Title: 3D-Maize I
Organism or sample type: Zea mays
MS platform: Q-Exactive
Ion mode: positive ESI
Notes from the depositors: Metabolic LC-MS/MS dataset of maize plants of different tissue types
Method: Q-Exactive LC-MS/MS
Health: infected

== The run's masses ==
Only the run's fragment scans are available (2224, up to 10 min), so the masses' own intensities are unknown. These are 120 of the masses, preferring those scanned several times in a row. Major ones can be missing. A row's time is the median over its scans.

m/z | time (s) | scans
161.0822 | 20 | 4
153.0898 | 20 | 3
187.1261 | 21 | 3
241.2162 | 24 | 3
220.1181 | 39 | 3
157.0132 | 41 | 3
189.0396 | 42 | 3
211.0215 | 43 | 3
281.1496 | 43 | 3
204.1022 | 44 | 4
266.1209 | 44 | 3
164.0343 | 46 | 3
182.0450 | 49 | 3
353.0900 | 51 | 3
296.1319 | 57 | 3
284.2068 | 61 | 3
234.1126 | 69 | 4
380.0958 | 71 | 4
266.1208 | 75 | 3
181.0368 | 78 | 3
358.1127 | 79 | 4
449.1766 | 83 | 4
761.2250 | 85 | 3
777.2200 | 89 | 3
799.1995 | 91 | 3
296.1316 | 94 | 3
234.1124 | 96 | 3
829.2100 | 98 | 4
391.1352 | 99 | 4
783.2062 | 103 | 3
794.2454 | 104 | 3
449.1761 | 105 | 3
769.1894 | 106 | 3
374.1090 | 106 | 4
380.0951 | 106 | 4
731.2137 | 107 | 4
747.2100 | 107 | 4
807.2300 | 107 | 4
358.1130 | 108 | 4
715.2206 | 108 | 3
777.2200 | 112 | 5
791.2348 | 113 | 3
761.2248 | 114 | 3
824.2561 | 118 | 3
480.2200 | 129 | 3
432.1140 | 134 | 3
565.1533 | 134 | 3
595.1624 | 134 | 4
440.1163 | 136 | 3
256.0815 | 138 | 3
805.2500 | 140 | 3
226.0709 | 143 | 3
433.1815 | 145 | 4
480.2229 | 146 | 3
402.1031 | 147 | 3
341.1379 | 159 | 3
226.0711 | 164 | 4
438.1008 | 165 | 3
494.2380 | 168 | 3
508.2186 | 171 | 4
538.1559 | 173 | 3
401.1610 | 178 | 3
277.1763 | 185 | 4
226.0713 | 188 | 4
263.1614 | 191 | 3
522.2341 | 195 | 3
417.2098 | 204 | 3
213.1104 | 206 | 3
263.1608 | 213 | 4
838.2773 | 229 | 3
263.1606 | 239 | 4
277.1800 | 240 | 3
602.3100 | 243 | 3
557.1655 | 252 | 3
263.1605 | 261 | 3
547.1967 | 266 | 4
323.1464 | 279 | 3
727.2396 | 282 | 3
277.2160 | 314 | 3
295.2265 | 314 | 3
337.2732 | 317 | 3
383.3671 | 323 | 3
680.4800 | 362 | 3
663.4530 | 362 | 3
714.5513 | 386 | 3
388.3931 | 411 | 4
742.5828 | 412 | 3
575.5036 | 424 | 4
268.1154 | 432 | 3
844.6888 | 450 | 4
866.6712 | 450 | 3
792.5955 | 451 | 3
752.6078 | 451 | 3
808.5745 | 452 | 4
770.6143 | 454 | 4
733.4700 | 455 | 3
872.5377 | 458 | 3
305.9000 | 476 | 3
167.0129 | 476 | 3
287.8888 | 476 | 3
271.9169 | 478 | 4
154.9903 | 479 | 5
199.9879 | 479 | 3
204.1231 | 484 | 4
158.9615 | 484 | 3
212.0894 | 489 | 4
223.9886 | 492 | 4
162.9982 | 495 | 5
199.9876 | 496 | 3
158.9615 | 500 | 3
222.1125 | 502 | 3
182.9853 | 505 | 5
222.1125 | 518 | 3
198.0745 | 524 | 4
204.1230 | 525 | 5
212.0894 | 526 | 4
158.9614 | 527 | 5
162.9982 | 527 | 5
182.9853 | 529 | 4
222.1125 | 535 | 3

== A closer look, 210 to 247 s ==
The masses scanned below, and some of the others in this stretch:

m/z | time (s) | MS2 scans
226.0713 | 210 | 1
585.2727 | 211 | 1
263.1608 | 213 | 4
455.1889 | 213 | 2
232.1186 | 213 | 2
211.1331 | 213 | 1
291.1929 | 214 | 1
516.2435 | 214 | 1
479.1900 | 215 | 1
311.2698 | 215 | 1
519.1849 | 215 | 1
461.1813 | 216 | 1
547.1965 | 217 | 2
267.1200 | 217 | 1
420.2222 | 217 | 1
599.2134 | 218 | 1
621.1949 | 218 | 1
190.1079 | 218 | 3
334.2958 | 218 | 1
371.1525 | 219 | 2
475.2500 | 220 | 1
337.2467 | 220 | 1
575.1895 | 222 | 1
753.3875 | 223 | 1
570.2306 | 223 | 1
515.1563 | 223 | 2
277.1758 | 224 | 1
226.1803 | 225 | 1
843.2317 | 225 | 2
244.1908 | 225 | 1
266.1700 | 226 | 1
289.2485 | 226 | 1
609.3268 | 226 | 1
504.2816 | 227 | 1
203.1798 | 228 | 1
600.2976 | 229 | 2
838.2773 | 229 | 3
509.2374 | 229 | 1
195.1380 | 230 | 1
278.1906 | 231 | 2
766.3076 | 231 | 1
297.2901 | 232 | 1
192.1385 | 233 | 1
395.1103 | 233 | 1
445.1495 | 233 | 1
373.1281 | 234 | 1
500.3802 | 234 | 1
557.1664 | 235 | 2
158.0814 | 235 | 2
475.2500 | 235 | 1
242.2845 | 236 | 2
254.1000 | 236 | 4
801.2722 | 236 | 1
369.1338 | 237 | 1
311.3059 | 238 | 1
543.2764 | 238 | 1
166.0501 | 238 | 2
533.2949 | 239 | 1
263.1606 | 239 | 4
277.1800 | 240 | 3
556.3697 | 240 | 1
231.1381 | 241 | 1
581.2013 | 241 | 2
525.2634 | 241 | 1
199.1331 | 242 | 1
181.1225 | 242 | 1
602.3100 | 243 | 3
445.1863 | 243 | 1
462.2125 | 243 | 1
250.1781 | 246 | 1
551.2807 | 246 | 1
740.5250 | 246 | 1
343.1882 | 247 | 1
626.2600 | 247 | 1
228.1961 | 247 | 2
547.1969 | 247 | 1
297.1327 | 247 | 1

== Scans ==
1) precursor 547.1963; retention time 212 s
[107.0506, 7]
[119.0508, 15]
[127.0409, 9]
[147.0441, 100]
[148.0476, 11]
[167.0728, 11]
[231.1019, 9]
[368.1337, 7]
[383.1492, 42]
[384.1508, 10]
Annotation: Best ion formula, uncertain: C31H31O9+. A better scan would help confirm this.
Peak assignments:
- 147.0441 = C9H7O2+
- 231.1019 = C14H15O3+
- 383.1492 = C22H23O6+

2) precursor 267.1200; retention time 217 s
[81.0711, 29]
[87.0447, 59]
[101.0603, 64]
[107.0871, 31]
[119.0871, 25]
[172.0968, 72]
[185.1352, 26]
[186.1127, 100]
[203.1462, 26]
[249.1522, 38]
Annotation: By mass alone: 101.0603 C5H9O2+, 87.0447 C4H7O2+.

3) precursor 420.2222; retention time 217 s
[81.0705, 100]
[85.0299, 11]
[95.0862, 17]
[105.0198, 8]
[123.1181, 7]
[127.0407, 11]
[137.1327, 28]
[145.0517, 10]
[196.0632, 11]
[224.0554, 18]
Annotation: Ion C19H34NO9+, likely [M+NH4]+ of C19H30O9; structure open. Another ion of the same compound would help confirm this.
Peak assignments:
- 81.0705 = C6H9+
- 95.0862 = C7H11+
- 123.1181 = C9H15+
- 137.1327 = C10H17+
- 224.0554 = C10H10NO5+

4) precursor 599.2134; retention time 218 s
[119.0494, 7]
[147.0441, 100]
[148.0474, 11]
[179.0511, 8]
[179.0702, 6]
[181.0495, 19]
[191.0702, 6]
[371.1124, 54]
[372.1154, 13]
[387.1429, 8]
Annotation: Ion C31H35O12+, likely [M+H]+ of C31H34O12; structure open. Another ion of the same compound would help confirm this.
Peak assignments:
- 119.0494 = C8H7O+
- 147.0441 = C9H7O2+
- 179.0702 = C10H11O3+
- 181.0495 = C9H9O4+
- 191.0702 = C11H11O3+
- 371.1124 = C20H19O7+

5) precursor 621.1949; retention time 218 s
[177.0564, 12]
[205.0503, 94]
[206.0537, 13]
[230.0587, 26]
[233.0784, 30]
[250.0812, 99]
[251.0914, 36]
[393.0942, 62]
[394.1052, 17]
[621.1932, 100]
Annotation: Comes out with scan 4, and the two masses fit one molecule, C31H34O12, as [M+H]+ there and [M+Na]+ here. So this ion is probably C31H34NaO12+.
Possible structures for C31H34O12 [M+Na]+ (probability):
- COc1cc(C(O)C(CO)Oc2c(OC)cc(C3Oc4c(O)cc(C=CC=O)cc4C3CO)cc2OC)cc(OC)c1O (in silico): 0.12
- COc1cc(C(O)C(CO)Oc2c(OC)cc(C3Oc4c(OC)cc(C=CC(=O)O)cc4C3CO)cc2OC)ccc1O (in silico): 0.03
- none of these: 0.85
Peak assignments:
- 205.0503 = C11H9O4+
- 230.0587 = C13H10O4+•
- 233.0784 = C11H14NaO4+
- 250.0812 = C11H15NaO5+•
- 251.0914 = C13H15O5+
- 393.0942 = C20H18NaO7+
- 621.1932 = C31H34NaO12+ (precursor)

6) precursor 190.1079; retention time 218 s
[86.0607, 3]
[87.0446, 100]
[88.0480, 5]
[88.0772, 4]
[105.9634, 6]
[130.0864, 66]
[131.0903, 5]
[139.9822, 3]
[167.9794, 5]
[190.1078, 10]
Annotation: The ion is C8H16NO4+. Likely class: Carboxylic acids and derivatives.
Peak assignments:
- 87.0446 = C4H7O2+
- 130.0864 = C6H12NO2+ (loss of C2H4O2)
- 190.1078 = C8H16NO4+ (precursor)

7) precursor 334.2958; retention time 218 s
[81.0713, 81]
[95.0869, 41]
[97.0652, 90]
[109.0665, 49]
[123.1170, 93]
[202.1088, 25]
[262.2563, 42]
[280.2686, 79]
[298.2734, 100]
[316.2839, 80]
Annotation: By mass alone: 123.1170 C9H15+, 97.0652 C6H9O+.

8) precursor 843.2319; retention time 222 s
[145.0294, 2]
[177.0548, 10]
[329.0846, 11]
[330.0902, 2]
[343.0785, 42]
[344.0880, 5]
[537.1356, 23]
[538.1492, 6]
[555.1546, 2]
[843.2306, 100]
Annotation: [M+Na]+ of C38H44O20: Smiglaside C (Not validated), COc1cc(C=CC(=O)OCC2OC(CO)(OC3OC(COC(C)=O)C(OC(C)=O)C(O)C3OC(C)=O)C(OC(=O)C=Cc3ccc(O)c(OC)c3)C2O)ccc1O, or an isomer much like it.
Possible structures for C38H44O20 [M+Na]+ (probability):
- Smiglaside C (Not validated), COc1cc(C=CC(=O)OCC2OC(CO)(OC3OC(COC(C)=O)C(OC(C)=O)C(O)C3OC(C)=O)C(OC(=O)C=Cc3ccc(O)c(OC)c3)C2O)ccc1O: 0.42
- COc1cc(C=CC(=O)OCC2OC(COC(C)=O)(OC3OC(COC(C)=O)C(O)C(O)C3OC(C)=O)C(OC(=O)C=Cc3ccc(O)c(OC)c3)C2O)ccc1O: 0.04
- none of these: 0.54
Peak assignments:
- 145.0294 = C9H5O2+
- 177.0548 = C10H9O3+
- 329.0846 = C12H18NaO9+
- 343.0785 = C16H16NaO7+
- 344.0880 = C16H17NaO7+•
- 537.1356 = C26H26NaO11+
- 538.1492 = C28H26O11+•
- 843.2306 = C38H44NaO20+ (precursor)

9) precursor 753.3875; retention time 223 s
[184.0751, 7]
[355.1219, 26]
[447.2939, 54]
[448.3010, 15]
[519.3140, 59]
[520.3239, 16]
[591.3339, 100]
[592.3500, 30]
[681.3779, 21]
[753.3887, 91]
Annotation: Best formula C41H49FN8O5 as [M+H]+; not identified further.
Peak assignments:
- 355.1219 = C18H16FN4O3+
- 592.3500 = C33H46N5O5+
- 681.3779 = C39H49N6O5+ (loss of C2HFN2)
- 753.3887 = C41H50FN8O5+ (precursor)

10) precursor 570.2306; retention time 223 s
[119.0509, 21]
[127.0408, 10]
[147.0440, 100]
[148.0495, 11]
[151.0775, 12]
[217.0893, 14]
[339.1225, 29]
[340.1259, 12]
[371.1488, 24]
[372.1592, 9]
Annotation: Ion C30H36NO10+, likely [M+NH4]+ of C30H32O10; structure open.
Peak assignments:
- 147.0440 = C9H7O2+
- 217.0893 = C16H11N+•
- 339.1225 = C20H19O5+
- 371.1488 = C21H23O6+
- 372.1592 = C24H22NO3+

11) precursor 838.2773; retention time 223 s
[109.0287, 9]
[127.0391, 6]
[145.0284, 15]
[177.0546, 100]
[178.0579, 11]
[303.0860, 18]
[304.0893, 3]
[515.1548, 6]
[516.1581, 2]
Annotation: Comes out with scan 8, and together they fit one molecule, C38H44O20, as [M+Na]+ there and [M+NH4]+ here. [M+NH4]+ of C38H44O20: Smiglaside C (Not validated), COc1cc(C=CC(=O)OCC2OC(CO)(OC3OC(COC(C)=O)C(OC(C)=O)C(O)C3OC(C)=O)C(OC(=O)C=Cc3ccc(O)c(OC)c3)C2O)ccc1O, or an isomer much like it. Likely class: Carboxylic acids and derivatives.
Possible structures for C38H44O20 [M+NH4]+ (probability):
- Smiglaside C (Not validated), COc1cc(C=CC(=O)OCC2OC(CO)(OC3OC(COC(C)=O)C(OC(C)=O)C(O)C3OC(C)=O)C(OC(=O)C=Cc3ccc(O)c(OC)c3)C2O)ccc1O: 0.35
- COc1cc(C=CC(=O)OCC2OC(COC(C)=O)(OC3OC(COC(C)=O)C(O)C(O)C3O)C(OC(=O)C=Cc3ccc(O)c(OC)c3)C2OC(C)=O)ccc1O: 0.03
- none of these: 0.62
Peak assignments:
- 109.0287 = C6H5O2+
- 127.0391 = C6H7O3+
- 145.0284 = C9H5O2+
- 177.0546 = C10H9O3+
- 303.0860 = C16H15O6+
- 515.1548 = C26H27O11+

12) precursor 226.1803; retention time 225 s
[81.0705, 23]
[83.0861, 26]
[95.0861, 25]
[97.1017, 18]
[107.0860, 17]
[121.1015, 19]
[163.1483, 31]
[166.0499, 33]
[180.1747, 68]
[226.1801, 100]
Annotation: The ion is C13H24NO2+.
Peak assignments:
- 81.0705 = C6H9+
- 83.0861 = C6H11+
- 95.0861 = C7H11+
- 97.1017 = C7H13+
- 107.0860 = C8H11+
- 121.1015 = C9H13+
- 163.1483 = C12H19+ (loss of CH5NO2)
- 180.1747 = C12H22N+ (loss of CH2O2)
- 226.1801 = C13H24NO2+ (precursor)

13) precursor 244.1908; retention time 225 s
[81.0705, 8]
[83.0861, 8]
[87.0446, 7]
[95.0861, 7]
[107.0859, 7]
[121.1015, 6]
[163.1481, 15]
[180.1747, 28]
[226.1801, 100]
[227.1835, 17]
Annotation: Ion C13H26NO3+, likely [M+H]+ of C13H25NO3; structure open. Likely class: Fatty Acyls.
Possible structures for C13H25NO3 [M+H]+ (probability):
- 13-amino-13-oxotridecanoic acid, NC(=O)CCCCCCCCCCCC(=O)O (in silico): 0.21
- none of these: 0.79
Peak assignments:
- 81.0705 = C6H9+
- 83.0861 = C6H11+
- 87.0446 = C4H7O2+
- 95.0861 = C7H11+
- 107.0859 = C8H11+
- 121.1015 = C9H13+
- 163.1481 = C12H19+
- 180.1747 = C12H22N+ (loss of CH2O2 + H2O)
- 226.1801 = C13H24NO2+ (loss of H2O)

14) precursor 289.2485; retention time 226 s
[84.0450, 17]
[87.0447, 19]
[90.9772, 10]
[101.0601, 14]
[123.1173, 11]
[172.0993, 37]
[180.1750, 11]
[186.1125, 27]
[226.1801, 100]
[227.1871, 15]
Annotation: Best ion formula, uncertain: C15H33N2O3+.
Peak assignments:
- 84.0450 = C4H6NO+
- 87.0447 = C4H7O2+
- 101.0601 = C5H9O2+
- 123.1173 = C9H15+
- 180.1750 = C12H22N+
- 226.1801 = C13H24NO2+

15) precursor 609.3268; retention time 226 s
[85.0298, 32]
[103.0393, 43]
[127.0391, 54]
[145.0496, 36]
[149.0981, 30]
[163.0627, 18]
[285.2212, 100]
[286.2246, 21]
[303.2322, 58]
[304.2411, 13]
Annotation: The ion is C32H49O11+.
Peak assignments:
- 103.0393 = C4H7O3+
- 127.0391 = C6H7O3+
- 145.0496 = C6H9O4+
- 285.2212 = C20H29O+
- 303.2322 = C20H31O2+
- 304.2411 = C20H32O2+•

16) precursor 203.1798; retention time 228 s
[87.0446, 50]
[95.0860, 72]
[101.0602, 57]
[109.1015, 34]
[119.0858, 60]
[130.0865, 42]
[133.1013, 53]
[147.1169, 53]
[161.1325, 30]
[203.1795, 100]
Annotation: The ion is C15H23+.
Peak assignments:
- 95.0860 = C7H11+
- 109.1015 = C8H13+ (loss of C7H10)
- 119.0858 = C9H11+ (loss of C6H12)
- 133.1013 = C10H13+ (loss of C5H10)
- 147.1169 = C11H15+ (loss of C4H8)
- 161.1325 = C12H17+ (loss of C3H6)
- 203.1795 = C15H23+ (precursor)

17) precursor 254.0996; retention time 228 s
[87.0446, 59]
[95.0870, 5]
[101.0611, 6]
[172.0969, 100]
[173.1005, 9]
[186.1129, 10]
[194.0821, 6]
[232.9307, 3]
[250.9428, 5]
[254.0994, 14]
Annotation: Ion C10H17NNaO5+, likely [M+Na]+ of C10H17NO5; structure open. Likely class: Carboxylic acids and derivatives. Another ion of the same compound would help confirm this.
Peak assignments:
- 87.0446 = C4H7O2+
- 172.0969 = C8H14NO3+ (loss of C2H3NaO2)
- 186.1129 = C9H16NO3+ (loss of CHNaO2)
- 194.0821 = C10H12NO3+
- 254.0994 = C10H17NNaO5+ (precursor)

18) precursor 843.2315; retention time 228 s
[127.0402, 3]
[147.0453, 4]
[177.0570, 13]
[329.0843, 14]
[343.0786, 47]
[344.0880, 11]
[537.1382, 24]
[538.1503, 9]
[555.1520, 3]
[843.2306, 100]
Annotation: [M+Na]+ of C38H44O20: Smiglaside C (Not validated), COc1cc(C=CC(=O)OCC2OC(CO)(OC3OC(COC(C)=O)C(OC(C)=O)C(O)C3OC(C)=O)C(OC(=O)C=Cc3ccc(O)c(OC)c3)C2O)ccc1O, or an isomer much like it. Likely class: Carboxylic acids and derivatives.
Possible structures for C38H44O20 [M+Na]+ (probability):
- Smiglaside C (Not validated), COc1cc(C=CC(=O)OCC2OC(CO)(OC3OC(COC(C)=O)C(OC(C)=O)C(O)C3OC(C)=O)C(OC(=O)C=Cc3ccc(O)c(OC)c3)C2O)ccc1O: 0.42
- COc1cc(C=CC(=O)OCC2OC(COC(C)=O)(OC3OC(COC(C)=O)C(O)C(O)C3OC(C)=O)C(OC(=O)C=Cc3ccc(O)c(OC)c3)C2O)ccc1O: 0.04
- none of these: 0.54
Peak assignments:
- 127.0402 = C6H7O3+
- 147.0453 = C9H7O2+
- 329.0843 = C12H18NaO9+
- 343.0786 = C16H16NaO7+
- 344.0880 = C16H17NaO7+•
- 843.2306 = C38H44NaO20+ (precursor)

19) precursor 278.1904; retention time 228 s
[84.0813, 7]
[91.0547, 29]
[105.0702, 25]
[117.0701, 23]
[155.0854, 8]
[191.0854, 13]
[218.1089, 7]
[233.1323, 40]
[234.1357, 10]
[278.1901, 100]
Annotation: C20H23N, seen as [M+H]+. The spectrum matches Amitriptyline, CN(C)CCC=C1c2ccccc2CCc2ccccc21 (MSI level 2). (Dibenzocycloheptenes).
Peak assignments:
- 84.0813 = C5H10N+
- 91.0547 = C7H7+ benzyl/tropylium
- 105.0702 = C8H9+
- 117.0701 = C9H9+
- 155.0854 = C12H11+
- 191.0854 = C15H11+ (loss of C5H13N)
- 218.1089 = C17H14+•
- 233.1323 = C18H17+ (loss of C2H7N)
- 278.1901 = C20H24N+ (precursor)

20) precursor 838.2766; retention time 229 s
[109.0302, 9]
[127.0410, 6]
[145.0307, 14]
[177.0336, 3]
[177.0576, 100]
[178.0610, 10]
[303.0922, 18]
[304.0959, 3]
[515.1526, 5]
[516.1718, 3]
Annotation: Elutes with scan 8, and the two masses fit one molecule, C38H44O20, as [M+Na]+ there and [M+NH4]+ here. That would make the ion C38H48NO20+.
Peak assignments:
- 177.0576 = C13H7N+•
- 303.0922 = C9H19O11+

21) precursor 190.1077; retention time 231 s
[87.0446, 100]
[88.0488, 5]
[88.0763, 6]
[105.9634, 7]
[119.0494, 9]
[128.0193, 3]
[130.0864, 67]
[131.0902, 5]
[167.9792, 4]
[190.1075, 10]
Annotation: The ion is C8H16NO4+. Likely class: Carboxylic acids and derivatives.
Peak assignments:
- 87.0446 = C4H7O2+
- 88.0763 = C4H10NO+
- 119.0494 = C8H7O+
- 130.0864 = C6H12NO2+ (loss of C2H4O2)
- 190.1075 = C8H16NO4+ (precursor)

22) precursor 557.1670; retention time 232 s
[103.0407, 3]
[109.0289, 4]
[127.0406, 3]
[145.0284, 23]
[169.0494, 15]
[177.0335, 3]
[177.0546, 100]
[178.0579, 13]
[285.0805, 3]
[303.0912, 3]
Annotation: The ion is C28H29O12+. Likely class: Cinnamic acids and derivatives.
Peak assignments:
- 145.0284 = C9H5O2+
- 169.0494 = C8H9O4+
- 177.0546 = C10H9O3+

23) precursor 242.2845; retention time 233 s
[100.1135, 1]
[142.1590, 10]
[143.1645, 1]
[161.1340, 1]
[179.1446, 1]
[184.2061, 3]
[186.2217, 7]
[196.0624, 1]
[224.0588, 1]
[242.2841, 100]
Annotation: C16H36N, seen as [M]+; assigned to Tetrabutylammonium, CCCC[N+](CCCC)(CCCC)CCCC. Likely class: Organonitrogen compounds.
Possible structures for C16H36N [M]+ (probability):
- Tetrabutylammonium, CCCC[N+](CCCC)(CCCC)CCCC: 0.95
- none of these: 0.05
Peak assignments:
- 142.1590 = C9H20N+
- 184.2061 = C12H26N+ (loss of C4H10)
- 186.2217 = C12H28N+ (loss of C4H8)
- 242.2841 = C16H36N+ (precursor)

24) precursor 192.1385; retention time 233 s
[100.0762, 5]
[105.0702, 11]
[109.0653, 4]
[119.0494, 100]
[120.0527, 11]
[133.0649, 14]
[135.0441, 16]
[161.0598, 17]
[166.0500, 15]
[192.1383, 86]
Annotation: The ion is C12H18NO+.
Peak assignments:
- 100.0762 = C5H10NO+ (loss of C7H8)
- 105.0702 = C8H9+ (loss of C4H9NO)
- 119.0494 = C8H7O+ (loss of C4H11N)
- 133.0649 = C9H9O+ (loss of C3H9N)
- 192.1383 = C12H18NO+ (precursor)

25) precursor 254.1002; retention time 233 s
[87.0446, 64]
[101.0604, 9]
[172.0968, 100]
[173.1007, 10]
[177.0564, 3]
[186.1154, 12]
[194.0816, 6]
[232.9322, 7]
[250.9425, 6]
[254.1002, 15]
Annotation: Ion C10H17NNaO5+, likely [M+Na]+ of C10H17NO5; structure open. Likely class: Carboxylic acids and derivatives. Another ion of the same compound would help confirm this.
Peak assignments:
- 87.0446 = C4H7O2+
- 101.0604 = C5H9O2+
- 172.0968 = C8H14NO3+ (loss of C2H3NaO2)
- 194.0816 = C10H12NO3+
- 254.1002 = C10H17NNaO5+ (precursor)

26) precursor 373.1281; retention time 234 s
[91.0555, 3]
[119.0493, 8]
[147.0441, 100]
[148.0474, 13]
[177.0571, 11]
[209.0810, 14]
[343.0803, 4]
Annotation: Ion C20H21O7+, likely [M+H]+ of C20H20O7; structure open.
Peak assignments:
- 119.0493 = C8H7O+
- 147.0441 = C9H7O2+
- 209.0810 = C11H13O4+

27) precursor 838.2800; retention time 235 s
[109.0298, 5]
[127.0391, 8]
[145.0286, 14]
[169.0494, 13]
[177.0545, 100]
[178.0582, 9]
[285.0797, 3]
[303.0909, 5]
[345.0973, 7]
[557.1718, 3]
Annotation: This mass peaks at the same time as that of scan 8, and the two masses fit one molecule, C38H44O20, as [M+Na]+ there and [M+NH4]+ here. [M+NH4]+ of C38H44O20: Smiglaside C (Not validated), COc1cc(C=CC(=O)OCC2OC(CO)(OC3OC(COC(C)=O)C(OC(C)=O)C(O)C3OC(C)=O)C(OC(=O)C=Cc3ccc(O)c(OC)c3)C2O)ccc1O, or an isomer much like it. Likely class: Carboxylic acids and derivatives.
Possible structures for C38H44O20 [M+NH4]+ (probability):
- Smiglaside C (Not validated), COc1cc(C=CC(=O)OCC2OC(CO)(OC3OC(COC(C)=O)C(OC(C)=O)C(O)C3OC(C)=O)C(OC(=O)C=Cc3ccc(O)c(OC)c3)C2O)ccc1O: 0.34
- COc1cc(C=CC(=O)OCC2OC(COC(C)=O)(OC3OC(COC(C)=O)C(O)C(O)C3O)C(OC(=O)C=Cc3ccc(O)c(OC)c3)C2OC(C)=O)ccc1O: 0.03
- none of these: 0.63
Peak assignments:
- 127.0391 = C6H7O3+
- 145.0286 = C9H5O2+
- 169.0494 = C8H9O4+
- 177.0545 = C10H9O3+
- 345.0973 = C18H17O7+

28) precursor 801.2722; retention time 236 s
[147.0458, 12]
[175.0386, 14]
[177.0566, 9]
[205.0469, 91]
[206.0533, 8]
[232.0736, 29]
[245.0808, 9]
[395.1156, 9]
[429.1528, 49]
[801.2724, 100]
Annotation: Best ion formula, uncertain: C41H46NaO15+.
Peak assignments:
- 175.0386 = C10H7O3+
- 205.0469 = C9H10NaO4+
- 232.0736 = C13H12O4+•
- 245.0808 = C14H13O4+
- 395.1156 = C13H24NaO12+
- 429.1528 = C21H26NaO8+
- 801.2724 = C41H46NaO15+ (precursor)

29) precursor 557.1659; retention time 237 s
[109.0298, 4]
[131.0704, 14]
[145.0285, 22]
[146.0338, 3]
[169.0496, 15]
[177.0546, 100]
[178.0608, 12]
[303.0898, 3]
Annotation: The ion is C28H29O12+.
Peak assignments:
- 131.0704 = C6H11O3+
- 145.0285 = C9H5O2+
- 169.0496 = C8H9O4+
- 177.0546 = C10H9O3+

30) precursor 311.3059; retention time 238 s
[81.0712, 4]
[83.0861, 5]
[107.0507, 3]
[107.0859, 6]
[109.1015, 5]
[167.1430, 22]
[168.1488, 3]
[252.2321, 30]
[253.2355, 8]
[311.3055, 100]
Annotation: Best ion formula, uncertain: C19H39N2O+. This spectrum alone may not be enough to confirm it.
Possible structures for C19H38N2O [M+H]+ (probability):
- [(Z)-octadec-9-enyl]urea, CCCCCCCCC=CCCCCCCCCNC(N)=O: 0.19
- none of these: 0.81
Peak assignments:
- 83.0861 = C6H11+
- 107.0859 = C8H11+
- 109.1015 = C8H13+
- 167.1430 = C11H19O+
- 252.2321 = C16H30NO+ (loss of C3H9N)
- 311.3055 = C19H39N2O+ (precursor)

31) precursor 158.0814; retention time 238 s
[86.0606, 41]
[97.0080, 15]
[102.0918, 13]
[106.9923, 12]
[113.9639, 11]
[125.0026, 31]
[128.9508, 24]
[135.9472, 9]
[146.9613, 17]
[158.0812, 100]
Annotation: The ion is C7H12NO3+. Another ion of the same compound would help confirm this.

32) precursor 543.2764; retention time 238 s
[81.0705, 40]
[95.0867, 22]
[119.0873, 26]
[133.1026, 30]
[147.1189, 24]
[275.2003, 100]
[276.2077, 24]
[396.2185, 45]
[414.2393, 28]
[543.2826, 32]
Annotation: By mass alone: 81.0705 C6H9+.

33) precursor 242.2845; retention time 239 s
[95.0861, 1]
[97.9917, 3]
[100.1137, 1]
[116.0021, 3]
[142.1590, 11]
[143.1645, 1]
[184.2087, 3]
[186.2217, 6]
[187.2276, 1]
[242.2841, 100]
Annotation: The ion is C16H36N+. Likely class: Organonitrogen compounds. A better scan would help confirm this.
Peak assignments:
- 142.1590 = C9H20N+
- 186.2217 = C12H28N+ (loss of C4H8)
- 242.2841 = C16H36N+ (precursor)

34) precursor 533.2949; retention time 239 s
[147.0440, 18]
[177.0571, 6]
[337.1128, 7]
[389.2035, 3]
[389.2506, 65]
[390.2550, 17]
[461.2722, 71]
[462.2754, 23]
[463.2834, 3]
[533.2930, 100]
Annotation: Best ion formula, uncertain: C24H46NaO11+. A better scan would help confirm this.
Peak assignments:
- 147.0440 = C9H7O2+
- 389.2506 = C18H38NaO7+
- 461.2722 = C21H42NaO9+ (loss of C3H4O2)
- 533.2930 = C24H46NaO11+ (precursor)

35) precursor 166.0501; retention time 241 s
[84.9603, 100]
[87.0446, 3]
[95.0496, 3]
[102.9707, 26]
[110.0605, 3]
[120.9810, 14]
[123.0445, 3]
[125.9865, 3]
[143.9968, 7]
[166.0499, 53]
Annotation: Likely calcium adduct ion: CaC2H12N3O3+.

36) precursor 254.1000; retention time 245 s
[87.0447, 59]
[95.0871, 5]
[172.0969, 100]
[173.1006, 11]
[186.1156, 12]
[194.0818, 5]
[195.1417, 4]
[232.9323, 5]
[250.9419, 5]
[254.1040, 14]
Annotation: Ion C10H17NNaO5+, likely [M+Na]+ of C10H17NO5; structure open. Likely class: Carboxylic acids and derivatives. Another ion of the same compound would help confirm this.
Peak assignments:
- 87.0447 = C4H7O2+
- 172.0969 = C8H14NO3+ (loss of C2H3NaO2)
- 194.0818 = C10H12NO3+

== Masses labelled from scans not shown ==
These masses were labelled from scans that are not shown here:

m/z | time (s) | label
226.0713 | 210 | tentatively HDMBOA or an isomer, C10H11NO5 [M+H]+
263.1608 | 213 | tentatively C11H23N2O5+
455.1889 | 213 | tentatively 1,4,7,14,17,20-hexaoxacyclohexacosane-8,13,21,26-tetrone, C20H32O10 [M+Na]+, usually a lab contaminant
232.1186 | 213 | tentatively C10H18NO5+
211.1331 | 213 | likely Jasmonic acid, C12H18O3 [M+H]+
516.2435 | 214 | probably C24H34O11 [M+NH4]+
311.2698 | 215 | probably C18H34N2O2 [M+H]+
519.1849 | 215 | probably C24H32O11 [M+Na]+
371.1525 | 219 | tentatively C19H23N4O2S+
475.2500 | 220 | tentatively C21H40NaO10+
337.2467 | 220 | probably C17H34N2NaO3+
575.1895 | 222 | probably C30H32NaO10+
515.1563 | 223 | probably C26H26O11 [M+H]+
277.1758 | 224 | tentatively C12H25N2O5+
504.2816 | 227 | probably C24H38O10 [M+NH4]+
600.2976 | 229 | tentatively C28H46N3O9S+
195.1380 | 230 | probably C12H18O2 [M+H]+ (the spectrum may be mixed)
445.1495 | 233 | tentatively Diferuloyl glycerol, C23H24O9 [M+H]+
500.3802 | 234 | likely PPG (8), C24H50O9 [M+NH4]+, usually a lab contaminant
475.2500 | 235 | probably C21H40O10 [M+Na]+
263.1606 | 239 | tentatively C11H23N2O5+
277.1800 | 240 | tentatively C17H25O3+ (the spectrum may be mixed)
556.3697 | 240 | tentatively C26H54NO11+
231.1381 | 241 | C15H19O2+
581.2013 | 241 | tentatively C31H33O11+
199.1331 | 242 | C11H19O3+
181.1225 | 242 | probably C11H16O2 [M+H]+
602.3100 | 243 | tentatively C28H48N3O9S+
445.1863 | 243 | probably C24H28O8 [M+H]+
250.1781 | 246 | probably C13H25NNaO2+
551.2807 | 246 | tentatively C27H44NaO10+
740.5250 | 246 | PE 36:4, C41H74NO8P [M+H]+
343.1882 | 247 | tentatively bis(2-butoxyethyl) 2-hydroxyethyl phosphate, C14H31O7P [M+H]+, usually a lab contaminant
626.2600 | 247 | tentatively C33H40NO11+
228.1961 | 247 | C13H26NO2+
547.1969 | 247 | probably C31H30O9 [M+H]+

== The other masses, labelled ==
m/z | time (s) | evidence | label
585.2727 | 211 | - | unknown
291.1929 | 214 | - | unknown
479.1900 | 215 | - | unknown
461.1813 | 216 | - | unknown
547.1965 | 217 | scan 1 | tentatively C31H31O9+
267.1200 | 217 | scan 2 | unknown
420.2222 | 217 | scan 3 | probably C19H30O9 [M+NH4]+
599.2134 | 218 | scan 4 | probably C31H34O12 [M+H]+
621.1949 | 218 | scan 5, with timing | probably [M+Na]+ of the molecule that gives 599.2134 (C31H34O12)
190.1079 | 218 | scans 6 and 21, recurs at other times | C8H16NO4+ (perhaps background, or a peak's tail)
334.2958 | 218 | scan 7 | unknown
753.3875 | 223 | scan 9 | probably C41H49FN8O5 [M+H]+
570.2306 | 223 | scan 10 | probably C30H32O10 [M+NH4]+
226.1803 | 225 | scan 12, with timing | probably [M+H-H2O]+ of the molecule that gives 244.1908 (C13H25NO3)
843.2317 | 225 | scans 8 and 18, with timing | probably [M+Na]+ of the molecule that gives 838.2773 (Smiglaside C (Not validated) or an isomer)
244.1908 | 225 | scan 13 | probably C13H25NO3 [M+H]+
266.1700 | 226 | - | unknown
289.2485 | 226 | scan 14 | tentatively C15H33N2O3+
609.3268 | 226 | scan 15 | C32H49O11+
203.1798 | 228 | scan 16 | C15H23+
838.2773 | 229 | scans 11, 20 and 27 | Smiglaside C (Not validated) or an isomer, C38H44O20 [M+NH4]+
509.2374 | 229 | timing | probably [M+Na]+ of the molecule that gives 504.2816 (C24H38O10)
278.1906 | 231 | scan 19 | putatively Amitriptyline, C20H23N [M+H]+
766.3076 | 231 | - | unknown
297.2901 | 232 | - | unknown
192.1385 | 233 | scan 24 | C12H18NO+
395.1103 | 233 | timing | probably [M+Na]+ of the molecule that gives 373.1281 (C20H20O7)
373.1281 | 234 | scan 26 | probably C20H20O7 [M+H]+
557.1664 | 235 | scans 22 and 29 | C28H29O12+
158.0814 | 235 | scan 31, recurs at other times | probably C7H12NO3+ (perhaps background, or a peak's tail)
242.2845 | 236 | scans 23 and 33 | Tetrabutylammonium, C16H36N [M]+, usually a lab contaminant
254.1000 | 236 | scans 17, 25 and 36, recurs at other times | probably C10H17NO5 [M+Na]+ (perhaps background, or a peak's tail)
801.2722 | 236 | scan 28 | tentatively C41H46NaO15+
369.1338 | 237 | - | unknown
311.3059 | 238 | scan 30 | tentatively C19H39N2O+
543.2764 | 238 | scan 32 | unknown
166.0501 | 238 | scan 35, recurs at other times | probably a calcium adduct ion (perhaps background, or a peak's tail)
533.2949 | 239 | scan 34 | tentatively C24H46NaO11+
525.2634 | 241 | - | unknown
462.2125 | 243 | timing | probably [M+NH4]+ of the molecule that gives 445.1863 (C24H28O8)
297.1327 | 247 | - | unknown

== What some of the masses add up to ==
- At 218 s, 2 masses probably come from one molecule, C31H34O12: 599.2134 [M+H]+ and 621.1949 [M+Na]+.
- At 225 s, 2 masses probably come from one molecule, C13H25NO3: 244.1908 [M+H]+ and 226.1803 [M+H-H2O]+.
- At 227 s, 2 masses probably come from one molecule, C24H38O10: 504.2816 [M+NH4]+ and 509.2374 [M+Na]+.
- At 229 s, 2 masses probably come from one molecule, Smiglaside C (Not validated) or an isomer (C38H44O20): 838.2773 [M+NH4]+ and 843.2317 [M+Na]+.
- At 234 s, 2 masses probably come from one molecule, C20H20O7: 373.1281 [M+H]+ and 395.1103 [M+Na]+.
- At 243 s, 2 masses probably come from one molecule, C24H28O8: 445.1863 [M+H]+ and 462.2125 [M+NH4]+.